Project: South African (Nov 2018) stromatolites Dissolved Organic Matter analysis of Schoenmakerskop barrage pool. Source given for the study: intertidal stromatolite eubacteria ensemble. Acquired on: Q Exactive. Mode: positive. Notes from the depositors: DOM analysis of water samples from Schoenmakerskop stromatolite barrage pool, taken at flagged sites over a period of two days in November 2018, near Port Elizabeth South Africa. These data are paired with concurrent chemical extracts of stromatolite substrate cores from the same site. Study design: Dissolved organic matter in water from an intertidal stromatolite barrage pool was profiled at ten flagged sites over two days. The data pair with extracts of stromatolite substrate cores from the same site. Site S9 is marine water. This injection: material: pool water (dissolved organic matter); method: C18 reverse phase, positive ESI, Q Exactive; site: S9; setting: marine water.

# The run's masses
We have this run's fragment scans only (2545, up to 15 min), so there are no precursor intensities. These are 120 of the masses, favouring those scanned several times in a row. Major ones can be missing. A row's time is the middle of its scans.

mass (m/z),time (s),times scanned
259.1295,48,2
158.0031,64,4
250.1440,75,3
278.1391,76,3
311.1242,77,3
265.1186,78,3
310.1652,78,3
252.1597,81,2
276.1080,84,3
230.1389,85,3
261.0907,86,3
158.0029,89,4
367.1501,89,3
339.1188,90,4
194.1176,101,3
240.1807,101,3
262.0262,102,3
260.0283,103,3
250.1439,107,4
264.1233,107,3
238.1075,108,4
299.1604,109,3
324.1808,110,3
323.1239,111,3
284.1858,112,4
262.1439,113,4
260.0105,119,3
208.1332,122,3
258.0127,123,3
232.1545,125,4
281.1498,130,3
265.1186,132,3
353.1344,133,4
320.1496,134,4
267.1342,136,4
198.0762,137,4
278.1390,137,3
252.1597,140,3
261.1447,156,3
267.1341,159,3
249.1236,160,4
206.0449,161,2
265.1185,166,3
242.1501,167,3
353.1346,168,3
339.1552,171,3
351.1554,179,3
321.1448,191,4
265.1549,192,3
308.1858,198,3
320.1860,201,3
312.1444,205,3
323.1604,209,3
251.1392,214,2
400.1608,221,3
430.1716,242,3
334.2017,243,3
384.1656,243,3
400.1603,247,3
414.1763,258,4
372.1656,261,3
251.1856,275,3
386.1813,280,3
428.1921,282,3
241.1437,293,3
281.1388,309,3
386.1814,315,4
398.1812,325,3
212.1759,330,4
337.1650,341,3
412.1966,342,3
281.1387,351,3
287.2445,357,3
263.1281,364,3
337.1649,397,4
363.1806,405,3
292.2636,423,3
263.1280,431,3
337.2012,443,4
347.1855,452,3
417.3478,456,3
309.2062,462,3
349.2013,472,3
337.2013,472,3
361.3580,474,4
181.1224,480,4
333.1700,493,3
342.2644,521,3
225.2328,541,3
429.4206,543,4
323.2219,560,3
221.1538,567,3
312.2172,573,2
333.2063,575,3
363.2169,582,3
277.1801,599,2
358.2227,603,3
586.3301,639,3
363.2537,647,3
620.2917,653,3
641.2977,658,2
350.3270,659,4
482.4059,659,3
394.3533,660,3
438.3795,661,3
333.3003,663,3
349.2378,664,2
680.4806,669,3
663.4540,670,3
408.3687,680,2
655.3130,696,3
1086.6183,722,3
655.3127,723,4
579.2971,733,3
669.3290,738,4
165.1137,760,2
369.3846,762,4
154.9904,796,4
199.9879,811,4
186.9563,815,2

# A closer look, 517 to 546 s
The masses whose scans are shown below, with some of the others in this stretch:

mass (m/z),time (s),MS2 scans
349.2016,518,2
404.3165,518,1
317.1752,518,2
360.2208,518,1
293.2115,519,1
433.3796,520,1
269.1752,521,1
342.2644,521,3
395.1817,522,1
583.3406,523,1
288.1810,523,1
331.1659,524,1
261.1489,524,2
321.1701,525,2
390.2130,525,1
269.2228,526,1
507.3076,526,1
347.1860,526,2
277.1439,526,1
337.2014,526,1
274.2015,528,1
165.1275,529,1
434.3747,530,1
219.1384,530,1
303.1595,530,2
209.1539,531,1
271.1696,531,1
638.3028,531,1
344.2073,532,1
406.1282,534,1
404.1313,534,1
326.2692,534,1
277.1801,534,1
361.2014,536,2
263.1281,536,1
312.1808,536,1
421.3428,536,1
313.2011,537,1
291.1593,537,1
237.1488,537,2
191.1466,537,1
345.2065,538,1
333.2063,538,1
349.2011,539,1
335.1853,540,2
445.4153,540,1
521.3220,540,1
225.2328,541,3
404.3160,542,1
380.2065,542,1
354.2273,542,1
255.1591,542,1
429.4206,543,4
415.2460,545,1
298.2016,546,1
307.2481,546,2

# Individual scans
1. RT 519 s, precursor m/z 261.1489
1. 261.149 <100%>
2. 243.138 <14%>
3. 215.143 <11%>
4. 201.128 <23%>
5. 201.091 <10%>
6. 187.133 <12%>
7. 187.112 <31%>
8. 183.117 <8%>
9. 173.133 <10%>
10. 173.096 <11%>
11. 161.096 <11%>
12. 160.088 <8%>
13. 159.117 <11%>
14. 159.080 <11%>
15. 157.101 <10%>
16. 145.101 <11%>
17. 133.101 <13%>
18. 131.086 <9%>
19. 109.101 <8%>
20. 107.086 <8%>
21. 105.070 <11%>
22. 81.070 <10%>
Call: Ion formula C16H21O3+; adduct and structure open. (p = 1.00).
Peaks:
  81.070 = C6H9+
  105.070 = C8H9+
  107.086 = C8H11+
  109.101 = C8H13+
  131.086 = C10H11+
  133.101 = C10H13+
  145.101 = C11H13+
  157.101 = C12H13+
  159.080 = C11H11O+
  159.117 = C12H15+
  160.088 = C11H12O+•
  161.096 = C11H13O+
  173.096 = C12H13O+ (C4H8O2 lost)
  173.133 = C13H17+ (C3H4O3 lost)
  183.117 = C14H15+ (C2H6O3 lost)
  187.112 = C13H15O+ (C3H6O2 lost)
  201.091 = C13H13O2+ (C3H8O lost)
  201.128 = C14H17O+ (C2H4O2 lost)
  215.143 = C15H19O+ (CH2O2 lost)
  243.138 = C16H19O2+ (H2O lost)
  261.149 = C16H21O3+ precursor

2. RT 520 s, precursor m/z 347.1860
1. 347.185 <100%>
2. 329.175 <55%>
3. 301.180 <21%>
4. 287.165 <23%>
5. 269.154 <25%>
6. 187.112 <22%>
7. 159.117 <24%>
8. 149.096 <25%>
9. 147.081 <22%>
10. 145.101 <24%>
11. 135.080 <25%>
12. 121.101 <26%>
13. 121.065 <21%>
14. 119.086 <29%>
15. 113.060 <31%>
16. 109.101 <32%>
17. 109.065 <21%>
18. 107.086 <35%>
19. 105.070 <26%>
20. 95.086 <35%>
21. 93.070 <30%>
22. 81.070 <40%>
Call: Ion formula C20H27O5+; adduct and structure open. (p = 1.00).
Peaks:
  81.070 = C6H9+
  93.070 = C7H9+
  95.086 = C7H11+
  105.070 = C8H9+
  107.086 = C8H11+
  109.065 = C7H9O+
  109.101 = C8H13+
  113.060 = C6H9O2+
  119.086 = C9H11+
  121.065 = C8H9O+
  121.101 = C9H13+
  135.080 = C9H11O+
  145.101 = C11H13+
  147.081 = C10H11O+
  149.096 = C10H13O+
  159.117 = C12H15+
  187.112 = C13H15O+
  269.154 = C18H21O2+ (C2H6O3 lost)
  287.165 = C18H23O3+ (C2H4O2 lost)
  301.180 = C19H25O3+ (CH2O2 lost)
  329.175 = C20H25O4+ (H2O lost)
  347.185 = C20H27O5+ precursor

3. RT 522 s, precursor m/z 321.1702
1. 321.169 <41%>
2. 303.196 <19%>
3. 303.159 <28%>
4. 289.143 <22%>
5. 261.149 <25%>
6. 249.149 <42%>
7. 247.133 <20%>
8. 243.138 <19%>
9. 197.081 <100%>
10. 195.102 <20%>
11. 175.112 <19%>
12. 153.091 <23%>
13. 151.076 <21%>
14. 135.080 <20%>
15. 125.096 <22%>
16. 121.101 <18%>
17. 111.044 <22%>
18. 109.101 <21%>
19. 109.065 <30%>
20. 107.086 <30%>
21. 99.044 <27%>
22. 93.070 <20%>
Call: Ion formula C18H25O5+; adduct and structure open. (p = 1.00).
Peaks:
  93.070 = C7H9+
  99.044 = C5H7O2+
  107.086 = C8H11+
  109.065 = C7H9O+
  109.101 = C8H13+
  111.044 = C6H7O2+
  121.101 = C9H13+
  125.096 = C8H13O+
  135.080 = C9H11O+
  151.076 = C9H11O2+
  153.091 = C9H13O2+
  175.112 = C12H15O+
  195.102 = C11H15O3+
  197.081 = C10H13O4+
  243.138 = C16H19O2+ (C2H6O3 lost)
  247.133 = C15H19O3+ (C3H6O2 lost)
  249.149 = C15H21O3+ (C3H4O2 lost)
  261.149 = C16H21O3+ (C2H4O2 lost)
  289.143 = C17H21O4+ (CH4O lost)
  303.159 = C18H23O4+ (H2O lost)
  321.169 = C18H25O5+ precursor

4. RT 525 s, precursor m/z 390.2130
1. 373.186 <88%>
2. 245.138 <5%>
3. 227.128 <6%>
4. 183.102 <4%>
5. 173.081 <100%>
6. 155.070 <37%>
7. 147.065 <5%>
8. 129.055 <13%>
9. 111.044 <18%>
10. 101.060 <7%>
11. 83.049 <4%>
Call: Ion C18H32NO8+, likely [M+NH4]+ of C18H28O8; structure open. (p = 1.00). Likely class: Carboxylic acids and derivatives.
Structure candidates for C18H28O8 [M+NH4]+, most likely first:
  11% O=C1CCCCC(=O)OCCOC(=O)CCCCC(=O)OCCCCO1 (in silico)
  89% other
Peaks:
  83.049 = C5H7O+
  101.060 = C5H9O2+
  111.044 = C6H7O2+
  129.055 = C6H9O3+
  147.065 = C6H11O4+
  155.070 = C8H11O3+
  173.081 = C8H13O4+
  183.102 = C10H15O3+
  227.128 = C12H19O4+
  245.138 = C12H21O5+
  373.186 = C18H29O8+ (NH3 lost)

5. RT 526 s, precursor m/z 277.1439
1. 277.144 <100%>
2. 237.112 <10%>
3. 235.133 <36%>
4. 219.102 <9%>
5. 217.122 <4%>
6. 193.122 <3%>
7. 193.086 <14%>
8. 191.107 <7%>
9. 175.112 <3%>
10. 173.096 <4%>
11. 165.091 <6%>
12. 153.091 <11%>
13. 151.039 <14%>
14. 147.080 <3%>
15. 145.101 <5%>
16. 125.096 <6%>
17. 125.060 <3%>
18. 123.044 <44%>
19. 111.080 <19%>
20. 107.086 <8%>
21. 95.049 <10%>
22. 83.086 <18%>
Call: Ion formula C16H21O4+; adduct and structure open. (p = 0.99).
Peaks:
  83.086 = C6H11+
  95.049 = C6H7O+
  107.086 = C8H11+
  111.080 = C7H11O+
  123.044 = C7H7O2+
  125.060 = C7H9O2+
  125.096 = C8H13O+
  145.101 = C11H13+
  147.080 = C10H11O+
  151.039 = C8H7O3+
  153.091 = C9H13O2+
  165.091 = C10H13O2+
  173.096 = C12H13O+
  175.112 = C12H15O+
  191.107 = C12H15O2+ (C4H6O2 lost)
  193.086 = C11H13O3+ (C5H8O lost)
  193.122 = C12H17O2+ (C4H4O2 lost)
  217.122 = C14H17O2+ (C2H4O2 lost)
  219.102 = C13H15O3+ (C3H6O lost)
  235.133 = C14H19O3+ (C2H2O lost)
  237.112 = C13H17O4+ (C3H4 lost)
  277.144 = C16H21O4+ precursor

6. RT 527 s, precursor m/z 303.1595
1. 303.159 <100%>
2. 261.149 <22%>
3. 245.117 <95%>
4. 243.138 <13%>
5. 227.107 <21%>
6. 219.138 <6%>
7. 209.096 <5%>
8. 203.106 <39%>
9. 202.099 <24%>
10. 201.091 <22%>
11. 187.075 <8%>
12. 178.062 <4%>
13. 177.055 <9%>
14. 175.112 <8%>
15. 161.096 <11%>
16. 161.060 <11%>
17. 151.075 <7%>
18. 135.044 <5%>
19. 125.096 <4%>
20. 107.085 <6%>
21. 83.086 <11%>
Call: Ion formula C18H23O4+; adduct and structure open. (p = 1.00).
Peaks:
  83.086 = C6H11+
  107.085 = C8H11+
  125.096 = C8H13O+
  135.044 = C8H7O2+
  151.075 = C9H11O2+
  161.060 = C10H9O2+
  161.096 = C11H13O+
  175.112 = C12H15O+
  177.055 = C10H9O3+
  187.075 = C12H11O2+
  201.091 = C13H13O2+
  202.099 = C13H14O2+•
  203.106 = C13H15O2+
  209.096 = C15H13O+
  219.138 = C14H19O2+ (C4H4O2 lost)
  227.107 = C15H15O2+ (C3H8O2 lost)
  243.138 = C16H19O2+ (C2H4O2 lost)
  245.117 = C15H17O3+ (C3H6O lost)
  261.149 = C16H21O3+ (C2H2O lost)
  303.159 = C18H23O4+ precursor

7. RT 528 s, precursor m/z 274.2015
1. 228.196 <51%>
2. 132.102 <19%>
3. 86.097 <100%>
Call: Ion C14H28NO4+, likely [M+H]+ of C14H27NO4; structure open. (p = 0.85). Likely class: Carboxylic acids and derivatives.
Peaks:
  86.097 = C5H12N+
  132.102 = C6H14NO2+
  228.196 = C13H26NO2+ (CH2O2 lost)

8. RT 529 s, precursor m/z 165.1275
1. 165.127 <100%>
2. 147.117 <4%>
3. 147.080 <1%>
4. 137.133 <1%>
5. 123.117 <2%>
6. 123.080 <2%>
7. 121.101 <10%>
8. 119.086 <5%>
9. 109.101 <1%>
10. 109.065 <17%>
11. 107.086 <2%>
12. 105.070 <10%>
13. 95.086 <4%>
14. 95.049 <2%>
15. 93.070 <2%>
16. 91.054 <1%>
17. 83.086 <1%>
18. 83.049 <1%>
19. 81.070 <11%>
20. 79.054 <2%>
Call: Ion formula C11H17O+; adduct and structure open. (p = 1.00).
Peaks:
  79.054 = C6H7+ (C5H10O lost)
  81.070 = C6H9+ (C5H8O lost)
  83.049 = C5H7O+ (C6H10 lost)
  83.086 = C6H11+ (C5H6O lost)
  91.054 = C7H7+ (C4H10O lost)
  93.070 = C7H9+ (C4H8O lost)
  95.049 = C6H7O+ (C5H10 lost)
  95.086 = C7H11+ (C4H6O lost)
  105.070 = C8H9+ (C3H8O lost)
  107.086 = C8H11+ (C3H6O lost)
  109.065 = C7H9O+ (C4H8 lost)
  109.101 = C8H13+ (C3H4O lost)
  119.086 = C9H11+ (C2H6O lost)
  121.101 = C9H13+ (C2H4O lost)
  123.080 = C8H11O+ (C3H6 lost)
  123.117 = C9H15+ (C2H2O lost)
  137.133 = C10H17+ (CO lost)
  147.117 = C11H15+ (H2O lost)
  165.127 = C11H17O+ precursor

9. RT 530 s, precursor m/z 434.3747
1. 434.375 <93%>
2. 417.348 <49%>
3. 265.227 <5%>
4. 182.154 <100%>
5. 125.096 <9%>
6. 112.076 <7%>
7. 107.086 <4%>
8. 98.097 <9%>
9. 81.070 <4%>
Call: Ion C26H48N3O2+, likely [M+H]+ of C26H47N3O2; structure open. (p = 0.86).
Peaks:
  81.070 = C6H9+
  98.097 = C6H12N+
  107.086 = C8H11+
  112.076 = C6H10NO+
  125.096 = C8H13O+
  182.154 = C11H20NO+
  265.227 = C16H29N2O+
  417.348 = C26H45N2O2+ (NH3 lost)
  434.375 = C26H48N3O2+ precursor

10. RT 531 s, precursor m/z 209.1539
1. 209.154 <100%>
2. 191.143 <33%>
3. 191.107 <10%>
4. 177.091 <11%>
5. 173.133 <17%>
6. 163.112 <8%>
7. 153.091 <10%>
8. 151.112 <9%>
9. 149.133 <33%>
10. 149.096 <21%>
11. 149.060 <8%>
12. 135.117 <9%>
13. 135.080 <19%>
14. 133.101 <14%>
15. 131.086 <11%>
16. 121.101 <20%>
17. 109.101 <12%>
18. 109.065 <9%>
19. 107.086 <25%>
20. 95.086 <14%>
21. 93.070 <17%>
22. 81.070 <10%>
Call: Ion formula C13H21O2+; adduct and structure open. (p = 1.00).
Peaks:
  81.070 = C6H9+
  93.070 = C7H9+
  95.086 = C7H11+
  107.086 = C8H11+
  109.065 = C7H9O+
  109.101 = C8H13+
  121.101 = C9H13+ (C4H8O2 lost)
  131.086 = C10H11+
  133.101 = C10H13+ (C3H8O2 lost)
  135.080 = C9H11O+ (C4H10O lost)
  135.117 = C10H15+ (C3H6O2 lost)
  149.096 = C10H13O+ (C3H8O lost)
  149.133 = C11H17+ (C2H4O2 lost)
  151.112 = C10H15O+ (C3H6O lost)
  153.091 = C9H13O2+ (C4H8 lost)
  163.112 = C11H15O+ (C2H6O lost)
  173.133 = C13H17+ (2 H2O lost)
  191.143 = C13H19O+ (H2O lost)
  209.154 = C13H21O2+ precursor

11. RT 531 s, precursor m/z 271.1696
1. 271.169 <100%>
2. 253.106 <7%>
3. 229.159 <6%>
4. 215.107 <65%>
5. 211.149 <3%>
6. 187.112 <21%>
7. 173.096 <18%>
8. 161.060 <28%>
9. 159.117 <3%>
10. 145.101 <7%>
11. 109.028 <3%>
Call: Ion formula C18H23O2+; adduct and structure open. (p = 1.00).
Peaks:
  109.028 = C6H5O2+
  145.101 = C11H13+
  159.117 = C12H15+
  161.060 = C10H9O2+
  173.096 = C12H13O+ (C6H10O lost)
  187.112 = C13H15O+ (C5H8O lost)
  211.149 = C16H19+ (C2H4O2 lost)
  215.107 = C14H15O2+ (C4H8 lost)
  229.159 = C16H21O+ (C2H2O lost)
  271.169 = C18H23O2+ precursor

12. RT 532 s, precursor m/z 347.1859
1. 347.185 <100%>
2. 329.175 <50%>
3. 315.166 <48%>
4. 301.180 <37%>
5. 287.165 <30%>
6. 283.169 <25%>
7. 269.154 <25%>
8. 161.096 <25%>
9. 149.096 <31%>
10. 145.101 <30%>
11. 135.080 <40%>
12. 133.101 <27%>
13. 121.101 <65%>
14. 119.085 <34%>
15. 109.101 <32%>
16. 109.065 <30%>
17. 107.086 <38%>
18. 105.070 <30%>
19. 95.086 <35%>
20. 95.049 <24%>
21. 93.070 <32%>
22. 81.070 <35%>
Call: Ion formula C20H27O5+; adduct and structure open. (p = 1.00).
Peaks:
  81.070 = C6H9+
  93.070 = C7H9+
  95.049 = C6H7O+
  95.086 = C7H11+
  105.070 = C8H9+
  107.086 = C8H11+
  109.065 = C7H9O+
  109.101 = C8H13+
  119.085 = C9H11+
  121.101 = C9H13+
  133.101 = C10H13+
  135.080 = C9H11O+
  145.101 = C11H13+
  149.096 = C10H13O+
  161.096 = C11H13O+
  269.154 = C18H21O2+ (C2H6O3 lost)
  283.169 = C19H23O2+ (CH2O2 + H2O lost)
  287.165 = C18H23O3+ (C2H4O2 lost)
  301.180 = C19H25O3+ (CH2O2 lost)
  329.175 = C20H25O4+ (H2O lost)
  347.185 = C20H27O5+ precursor

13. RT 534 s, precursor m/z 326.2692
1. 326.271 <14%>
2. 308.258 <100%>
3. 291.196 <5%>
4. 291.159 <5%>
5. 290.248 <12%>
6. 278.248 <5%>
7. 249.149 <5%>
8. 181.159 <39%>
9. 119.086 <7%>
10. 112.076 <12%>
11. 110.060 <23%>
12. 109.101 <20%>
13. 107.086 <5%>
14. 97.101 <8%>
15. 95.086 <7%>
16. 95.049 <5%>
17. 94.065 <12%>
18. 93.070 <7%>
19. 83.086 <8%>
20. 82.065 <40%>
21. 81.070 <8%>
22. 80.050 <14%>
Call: Ion formula C19H36NO3+; adduct and structure open. (p = 0.99).
Peaks:
  80.050 = C5H6N+
  81.070 = C6H9+
  82.065 = C5H8N+
  83.086 = C6H11+
  93.070 = C7H9+
  94.065 = C6H8N+
  95.049 = C6H7O+
  95.086 = C7H11+
  97.101 = C7H13+
  107.086 = C8H11+
  109.101 = C8H13+
  110.060 = C6H8NO+
  112.076 = C6H10NO+
  119.086 = C9H11+
  181.159 = C12H21O+
  278.248 = C18H32NO+ (CH4O2 lost)
  290.248 = C19H32NO+ (2 H2O lost)
  308.258 = C19H34NO2+ (H2O lost)
  326.271 = C19H36NO3+ precursor

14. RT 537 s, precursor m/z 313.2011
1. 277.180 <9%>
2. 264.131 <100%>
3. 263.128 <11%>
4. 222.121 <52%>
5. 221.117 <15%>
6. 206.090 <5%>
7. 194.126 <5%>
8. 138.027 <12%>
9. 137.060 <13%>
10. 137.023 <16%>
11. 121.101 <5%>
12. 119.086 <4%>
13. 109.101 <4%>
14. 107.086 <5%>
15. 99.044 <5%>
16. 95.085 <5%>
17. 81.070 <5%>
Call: Ion C17H29O5+, likely [M+H]+ of C17H28O5; structure open. Some main peaks are unassigned, so the spectrum may be mixed.

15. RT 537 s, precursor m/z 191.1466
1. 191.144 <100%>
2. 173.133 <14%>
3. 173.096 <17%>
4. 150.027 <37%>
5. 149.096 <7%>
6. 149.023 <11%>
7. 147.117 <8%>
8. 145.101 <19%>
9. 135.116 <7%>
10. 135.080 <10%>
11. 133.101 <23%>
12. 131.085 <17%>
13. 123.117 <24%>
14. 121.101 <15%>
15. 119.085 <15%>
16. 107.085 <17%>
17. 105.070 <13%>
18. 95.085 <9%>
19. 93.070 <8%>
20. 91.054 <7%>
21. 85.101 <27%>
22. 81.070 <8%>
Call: Small ions: 85.101 C6H13+.

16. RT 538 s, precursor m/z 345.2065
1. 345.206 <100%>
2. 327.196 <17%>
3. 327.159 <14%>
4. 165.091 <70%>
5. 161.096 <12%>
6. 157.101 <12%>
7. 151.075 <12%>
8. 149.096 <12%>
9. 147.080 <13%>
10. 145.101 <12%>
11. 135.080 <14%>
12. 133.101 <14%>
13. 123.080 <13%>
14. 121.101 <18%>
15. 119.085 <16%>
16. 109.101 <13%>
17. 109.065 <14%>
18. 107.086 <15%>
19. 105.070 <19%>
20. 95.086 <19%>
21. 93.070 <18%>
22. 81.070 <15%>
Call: Ion formula C21H29O4+; adduct and structure open. (p = 1.00).
Peaks:
  81.070 = C6H9+
  93.070 = C7H9+
  95.086 = C7H11+
  105.070 = C8H9+
  107.086 = C8H11+
  109.065 = C7H9O+
  109.101 = C8H13+
  119.085 = C9H11+
  121.101 = C9H13+
  123.080 = C8H11O+
  133.101 = C10H13+
  135.080 = C9H11O+
  145.101 = C11H13+
  147.080 = C10H11O+
  149.096 = C10H13O+
  151.075 = C9H11O2+
  157.101 = C12H13+
  161.096 = C11H13O+
  165.091 = C10H13O2+
  327.196 = C21H27O3+ (H2O lost)
  345.206 = C21H29O4+ precursor

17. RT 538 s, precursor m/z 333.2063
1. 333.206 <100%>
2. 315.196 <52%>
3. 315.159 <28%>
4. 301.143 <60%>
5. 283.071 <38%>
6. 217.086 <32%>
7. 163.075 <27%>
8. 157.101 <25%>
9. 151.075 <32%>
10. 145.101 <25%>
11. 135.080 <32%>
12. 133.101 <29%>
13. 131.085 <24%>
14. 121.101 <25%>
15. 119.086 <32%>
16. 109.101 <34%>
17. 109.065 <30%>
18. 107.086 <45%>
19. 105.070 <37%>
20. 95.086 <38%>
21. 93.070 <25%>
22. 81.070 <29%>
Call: Ion formula C20H29O4+; adduct and structure open. (p = 1.00).
Peaks:
  81.070 = C6H9+
  93.070 = C7H9+
  95.086 = C7H11+
  105.070 = C8H9+
  107.086 = C8H11+
  109.065 = C7H9O+
  109.101 = C8H13+
  119.086 = C9H11+
  121.101 = C9H13+
  131.085 = C10H11+
  133.101 = C10H13+
  135.080 = C9H11O+
  145.101 = C11H13+
  151.075 = C9H11O2+
  157.101 = C12H13+
  163.075 = C10H11O2+
  217.086 = C13H13O3+
  315.196 = C20H27O3+ (H2O lost)
  333.206 = C20H29O4+ precursor

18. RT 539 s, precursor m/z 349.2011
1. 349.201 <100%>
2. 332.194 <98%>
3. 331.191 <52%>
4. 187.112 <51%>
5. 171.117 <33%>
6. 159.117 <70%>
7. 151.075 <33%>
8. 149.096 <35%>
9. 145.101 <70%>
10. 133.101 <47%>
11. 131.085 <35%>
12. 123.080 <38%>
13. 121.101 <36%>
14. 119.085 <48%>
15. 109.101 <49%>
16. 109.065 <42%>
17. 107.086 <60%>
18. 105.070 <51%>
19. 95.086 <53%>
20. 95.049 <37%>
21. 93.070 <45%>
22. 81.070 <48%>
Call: Ion C20H29O5+, likely [M+H]+ of C20H28O5; structure open. (p = 0.86).
Peaks:
  81.070 = C6H9+
  93.070 = C7H9+
  95.049 = C6H7O+
  95.086 = C7H11+
  105.070 = C8H9+
  107.086 = C8H11+
  109.065 = C7H9O+
  109.101 = C8H13+
  119.085 = C9H11+
  121.101 = C9H13+
  123.080 = C8H11O+
  131.085 = C10H11+
  133.101 = C10H13+
  145.101 = C11H13+
  149.096 = C10H13O+
  151.075 = C9H11O2+
  159.117 = C12H15+
  171.117 = C13H15+
  187.112 = C13H15O+
  331.191 = C20H27O4+ (H2O lost)
  349.201 = C20H29O5+ precursor

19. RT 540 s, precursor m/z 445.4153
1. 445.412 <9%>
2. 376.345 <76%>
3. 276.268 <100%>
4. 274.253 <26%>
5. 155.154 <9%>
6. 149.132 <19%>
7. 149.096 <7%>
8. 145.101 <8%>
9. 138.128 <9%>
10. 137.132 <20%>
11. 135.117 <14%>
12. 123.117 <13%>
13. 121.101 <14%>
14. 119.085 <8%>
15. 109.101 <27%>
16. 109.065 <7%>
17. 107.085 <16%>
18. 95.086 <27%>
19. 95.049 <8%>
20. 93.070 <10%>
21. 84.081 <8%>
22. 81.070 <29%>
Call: Ion formula C29H53N2O+; adduct and structure open. (p = 0.97).
Peaks:
  81.070 = C6H9+
  84.081 = C5H10N+
  93.070 = C7H9+
  95.049 = C6H7O+
  95.086 = C7H11+
  107.085 = C8H11+
  109.065 = C7H9O+
  109.101 = C8H13+
  119.085 = C9H11+
  121.101 = C9H13+
  123.117 = C9H15+
  135.117 = C10H15+
  137.132 = C10H17+
  138.128 = C9H16N+
  145.101 = C11H13+
  149.096 = C10H13O+
  149.132 = C11H17+
  155.154 = C9H19N2+
  274.253 = C19H32N+
  276.268 = C19H34N+
  376.345 = C24H44N2O+•
  445.412 = C29H53N2O+ precursor

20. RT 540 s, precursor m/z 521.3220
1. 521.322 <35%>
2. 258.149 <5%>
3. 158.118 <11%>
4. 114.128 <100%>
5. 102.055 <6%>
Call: Candidate ion formulas, none certain: C28H45N2O7+, score 0.62. Assuming C28H45N2O7+: peaks explained: 258.149 C16H20NO2+, 158.118 C8H16NO2+, 114.128 C7H16N+, 102.055 C4H8NO2+.

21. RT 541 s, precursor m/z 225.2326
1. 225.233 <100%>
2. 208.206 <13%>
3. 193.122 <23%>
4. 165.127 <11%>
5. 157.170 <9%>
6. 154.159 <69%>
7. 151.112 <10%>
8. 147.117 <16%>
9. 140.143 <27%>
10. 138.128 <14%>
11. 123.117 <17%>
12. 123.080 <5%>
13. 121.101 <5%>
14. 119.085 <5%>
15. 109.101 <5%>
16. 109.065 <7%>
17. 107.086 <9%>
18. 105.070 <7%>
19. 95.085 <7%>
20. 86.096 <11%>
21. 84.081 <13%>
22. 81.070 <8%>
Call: Ion C14H29N2+, likely [M+H]+ of C14H28N2; structure open. (p = 0.81).
Peaks:
  81.070 = C6H9+
  84.081 = C5H10N+
  86.096 = C5H12N+
  95.085 = C7H11+
  105.070 = C8H9+
  107.086 = C8H11+
  109.101 = C8H13+
  119.085 = C9H11+
  121.101 = C9H13+
  123.117 = C9H15+
  138.128 = C9H16N+ (C5H13N lost)
  140.143 = C9H18N+ (C5H11N lost)
  154.159 = C10H20N+ (C4H9N lost)
  157.170 = C9H21N2+ (C5H8 lost)
  208.206 = C14H26N+ (NH3 lost)
  225.233 = C14H29N2+ precursor

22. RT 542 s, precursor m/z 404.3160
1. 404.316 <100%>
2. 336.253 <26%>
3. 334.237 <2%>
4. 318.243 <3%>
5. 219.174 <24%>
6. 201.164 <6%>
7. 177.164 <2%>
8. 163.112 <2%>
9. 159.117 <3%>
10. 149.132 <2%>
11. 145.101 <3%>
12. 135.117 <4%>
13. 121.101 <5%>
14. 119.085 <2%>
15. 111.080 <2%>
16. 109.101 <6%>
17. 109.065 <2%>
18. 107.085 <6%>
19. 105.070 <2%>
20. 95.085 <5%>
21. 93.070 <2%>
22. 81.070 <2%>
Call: Ion formula C25H42NO3+; adduct and structure open. (p = 0.99).
Peaks:
  81.070 = C6H9+
  93.070 = C7H9+
  95.085 = C7H11+
  105.070 = C8H9+
  107.085 = C8H11+
  109.065 = C7H9O+
  109.101 = C8H13+
  111.080 = C7H11O+
  119.085 = C9H11+
  121.101 = C9H13+
  135.117 = C10H15+
  145.101 = C11H13+
  149.132 = C11H17+
  159.117 = C12H15+
  163.112 = C11H15O+
  177.164 = C13H21+
  201.164 = C15H21+
  219.174 = C15H23O+
  318.243 = C20H32NO2+ (C5H10O lost)
  334.237 = C20H32NO3+ (C5H10 lost)
  336.253 = C20H34NO3+ (C5H8 lost)
  404.316 = C25H42NO3+ precursor

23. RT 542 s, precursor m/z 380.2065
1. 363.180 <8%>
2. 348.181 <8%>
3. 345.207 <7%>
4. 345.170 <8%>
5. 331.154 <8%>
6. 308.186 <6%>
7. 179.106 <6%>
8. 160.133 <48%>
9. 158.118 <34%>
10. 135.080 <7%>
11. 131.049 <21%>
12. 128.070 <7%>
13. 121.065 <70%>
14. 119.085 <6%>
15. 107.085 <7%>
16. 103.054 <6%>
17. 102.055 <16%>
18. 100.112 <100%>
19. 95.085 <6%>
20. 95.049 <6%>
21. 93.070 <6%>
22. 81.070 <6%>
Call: Ion formula C20H30NO6+; adduct and structure open. (p = 0.96).
Peaks:
  81.070 = C6H9+
  93.070 = C7H9+
  95.049 = C6H7O+
  95.085 = C7H11+
  100.112 = C6H14N+
  102.055 = C4H8NO2+
  103.054 = C8H7+
  107.085 = C8H11+
  119.085 = C9H11+
  121.065 = C8H9O+
  128.070 = C6H10NO2+
  131.049 = C9H7O+
  135.080 = C9H11O+
  158.118 = C8H16NO2+
  160.133 = C8H18NO2+
  179.106 = C11H15O2+
  308.186 = C17H26NO4+ (C3H4O2 lost)
  331.154 = C19H23O5+
  345.170 = C20H25O5+ (H2O + NH3 lost)
  348.181 = C19H26NO5+ (CH4O lost)
  363.180 = C20H27O6+ (NH3 lost)

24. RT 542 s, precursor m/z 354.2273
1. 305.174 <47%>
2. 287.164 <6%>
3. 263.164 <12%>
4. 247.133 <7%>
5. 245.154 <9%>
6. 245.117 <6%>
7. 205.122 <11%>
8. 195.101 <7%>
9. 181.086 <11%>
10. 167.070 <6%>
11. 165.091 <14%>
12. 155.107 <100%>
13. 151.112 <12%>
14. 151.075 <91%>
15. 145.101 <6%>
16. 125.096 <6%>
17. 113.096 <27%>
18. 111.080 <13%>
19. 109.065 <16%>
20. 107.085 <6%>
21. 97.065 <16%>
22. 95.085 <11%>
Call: Ion C19H32NO5+, likely [M+NH4]+ of C19H28O5; structure open. (p = 0.99).
Peaks:
  95.085 = C7H11+
  97.065 = C6H9O+
  107.085 = C8H11+
  109.065 = C7H9O+
  111.080 = C7H11O+
  113.096 = C7H13O+
  125.096 = C8H13O+
  145.101 = C11H13+
  151.075 = C9H11O2+
  151.112 = C10H15O+
  155.107 = C9H15O2+
  165.091 = C10H13O2+
  167.070 = C9H11O3+
  181.086 = C10H13O3+
  195.101 = C11H15O3+
  205.122 = C13H17O2+
  245.154 = C16H21O2+
  263.164 = C16H23O3+ (C3H9NO2 lost)
  287.164 = C18H23O3+
  305.174 = C18H25O4+

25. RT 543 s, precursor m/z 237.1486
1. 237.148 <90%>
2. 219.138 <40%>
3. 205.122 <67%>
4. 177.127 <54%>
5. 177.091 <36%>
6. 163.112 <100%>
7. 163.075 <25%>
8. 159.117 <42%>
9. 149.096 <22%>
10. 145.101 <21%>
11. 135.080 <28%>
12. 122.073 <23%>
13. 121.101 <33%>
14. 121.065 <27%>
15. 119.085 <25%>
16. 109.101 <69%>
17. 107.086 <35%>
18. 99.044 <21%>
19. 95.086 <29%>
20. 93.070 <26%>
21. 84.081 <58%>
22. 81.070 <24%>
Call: Neutral losses: H2O to 219.138, CH4O to 205.122, C2H4O2 to 177.127. Small ions: 163.112 C11H15O+, 159.117 C12H15+, 149.096 C10H13O+, 145.101 C11H13+, 135.080 C9H11O+, 121.101 C9H13+, 121.065 C8H9O+, 119.085 C9H11+, 109.101 C8H13+, 107.086 C8H11+, 99.044 C5H7O2+, 95.086 C7H11+, 93.070 C7H9+, 84.081 C5H10N+, 81.070 C6H9+. Commonly read as 84.081 (lysine or pipecolate immonium), though other structures fit.

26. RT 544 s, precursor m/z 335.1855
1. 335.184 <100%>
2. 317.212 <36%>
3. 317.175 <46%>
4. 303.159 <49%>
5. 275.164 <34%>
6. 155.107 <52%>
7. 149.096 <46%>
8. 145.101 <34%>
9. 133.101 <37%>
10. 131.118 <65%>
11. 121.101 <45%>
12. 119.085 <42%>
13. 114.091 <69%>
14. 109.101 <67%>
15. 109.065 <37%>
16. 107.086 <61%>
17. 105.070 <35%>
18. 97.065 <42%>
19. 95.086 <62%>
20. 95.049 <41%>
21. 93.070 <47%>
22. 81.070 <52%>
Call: Tentative composition C19H27O5+. (p = 0.85).
Peaks:
  81.070 = C6H9+
  93.070 = C7H9+
  95.049 = C6H7O+
  95.086 = C7H11+
  97.065 = C6H9O+
  105.070 = C8H9+
  107.086 = C8H11+
  109.065 = C7H9O+
  109.101 = C8H13+
  119.085 = C9H11+
  121.101 = C9H13+
  133.101 = C10H13+
  145.101 = C11H13+
  149.096 = C10H13O+
  155.107 = C9H15O2+
  275.164 = C17H23O3+ (C2H4O2 lost)
  303.159 = C18H23O4+ (CH4O lost)
  317.175 = C19H25O4+ (H2O lost)
  335.184 = C19H27O5+ precursor

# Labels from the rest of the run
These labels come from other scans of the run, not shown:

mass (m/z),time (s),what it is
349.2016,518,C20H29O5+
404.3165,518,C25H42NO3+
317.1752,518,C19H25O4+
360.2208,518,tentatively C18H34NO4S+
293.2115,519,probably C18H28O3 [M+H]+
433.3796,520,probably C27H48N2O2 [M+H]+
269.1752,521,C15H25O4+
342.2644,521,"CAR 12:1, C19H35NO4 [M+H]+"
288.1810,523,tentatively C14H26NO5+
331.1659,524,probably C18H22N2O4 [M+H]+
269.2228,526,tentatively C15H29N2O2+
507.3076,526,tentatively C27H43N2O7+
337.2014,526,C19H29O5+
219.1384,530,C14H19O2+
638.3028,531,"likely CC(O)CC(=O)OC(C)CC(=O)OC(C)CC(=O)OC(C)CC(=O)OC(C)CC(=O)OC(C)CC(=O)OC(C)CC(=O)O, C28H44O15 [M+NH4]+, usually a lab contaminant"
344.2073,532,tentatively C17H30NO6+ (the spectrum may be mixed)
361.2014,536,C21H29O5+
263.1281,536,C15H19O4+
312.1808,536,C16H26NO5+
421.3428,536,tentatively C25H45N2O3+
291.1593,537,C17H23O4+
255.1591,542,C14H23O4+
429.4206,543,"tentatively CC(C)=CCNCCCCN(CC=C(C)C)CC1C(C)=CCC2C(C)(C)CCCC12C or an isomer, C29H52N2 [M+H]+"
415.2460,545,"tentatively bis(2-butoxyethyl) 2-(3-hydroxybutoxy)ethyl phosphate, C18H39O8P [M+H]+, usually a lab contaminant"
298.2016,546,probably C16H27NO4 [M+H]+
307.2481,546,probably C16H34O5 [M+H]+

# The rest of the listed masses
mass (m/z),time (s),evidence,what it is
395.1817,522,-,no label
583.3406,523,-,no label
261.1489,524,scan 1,C16H21O3+
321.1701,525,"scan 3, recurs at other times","C18H25O5+ (perhaps background, or a peak's tail)"
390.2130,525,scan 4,probably C18H28O8 [M+NH4]+
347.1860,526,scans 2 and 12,C20H27O5+
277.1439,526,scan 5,C16H21O4+
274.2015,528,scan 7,probably C14H27NO4 [M+H]+
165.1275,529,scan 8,C11H17O+
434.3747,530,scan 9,probably C26H47N3O2 [M+H]+
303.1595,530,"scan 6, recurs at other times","C18H23O4+ (perhaps background, or a peak's tail)"
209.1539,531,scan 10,C13H21O2+
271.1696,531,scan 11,C18H23O2+
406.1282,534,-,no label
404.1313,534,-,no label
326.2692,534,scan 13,C19H36NO3+
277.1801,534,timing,probably [M+H-2H2O]+ of the molecule that gives 313.2011 (C17H28O5)
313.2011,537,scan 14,probably C17H28O5 [M+H]+ (the spectrum may be mixed)
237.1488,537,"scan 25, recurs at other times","no label (perhaps background, or a peak's tail)"
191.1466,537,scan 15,no label
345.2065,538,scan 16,C21H29O4+
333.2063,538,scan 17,C20H29O4+
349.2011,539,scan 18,probably C20H28O5 [M+H]+
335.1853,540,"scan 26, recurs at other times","tentatively C19H27O5+ (perhaps background, or a peak's tail)"
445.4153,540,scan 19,C29H53N2O+
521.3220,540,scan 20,no label
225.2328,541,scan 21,probably C14H28N2 [M+H]+
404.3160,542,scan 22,C25H42NO3+
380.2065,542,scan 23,C20H30NO6+
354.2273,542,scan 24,probably C19H28O5 [M+NH4]+

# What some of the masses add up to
- At 537 s, 2 masses probably come from one molecule, C17H28O5: 313.2011 [M+H]+ and 277.1801 [M+H-2H2O]+.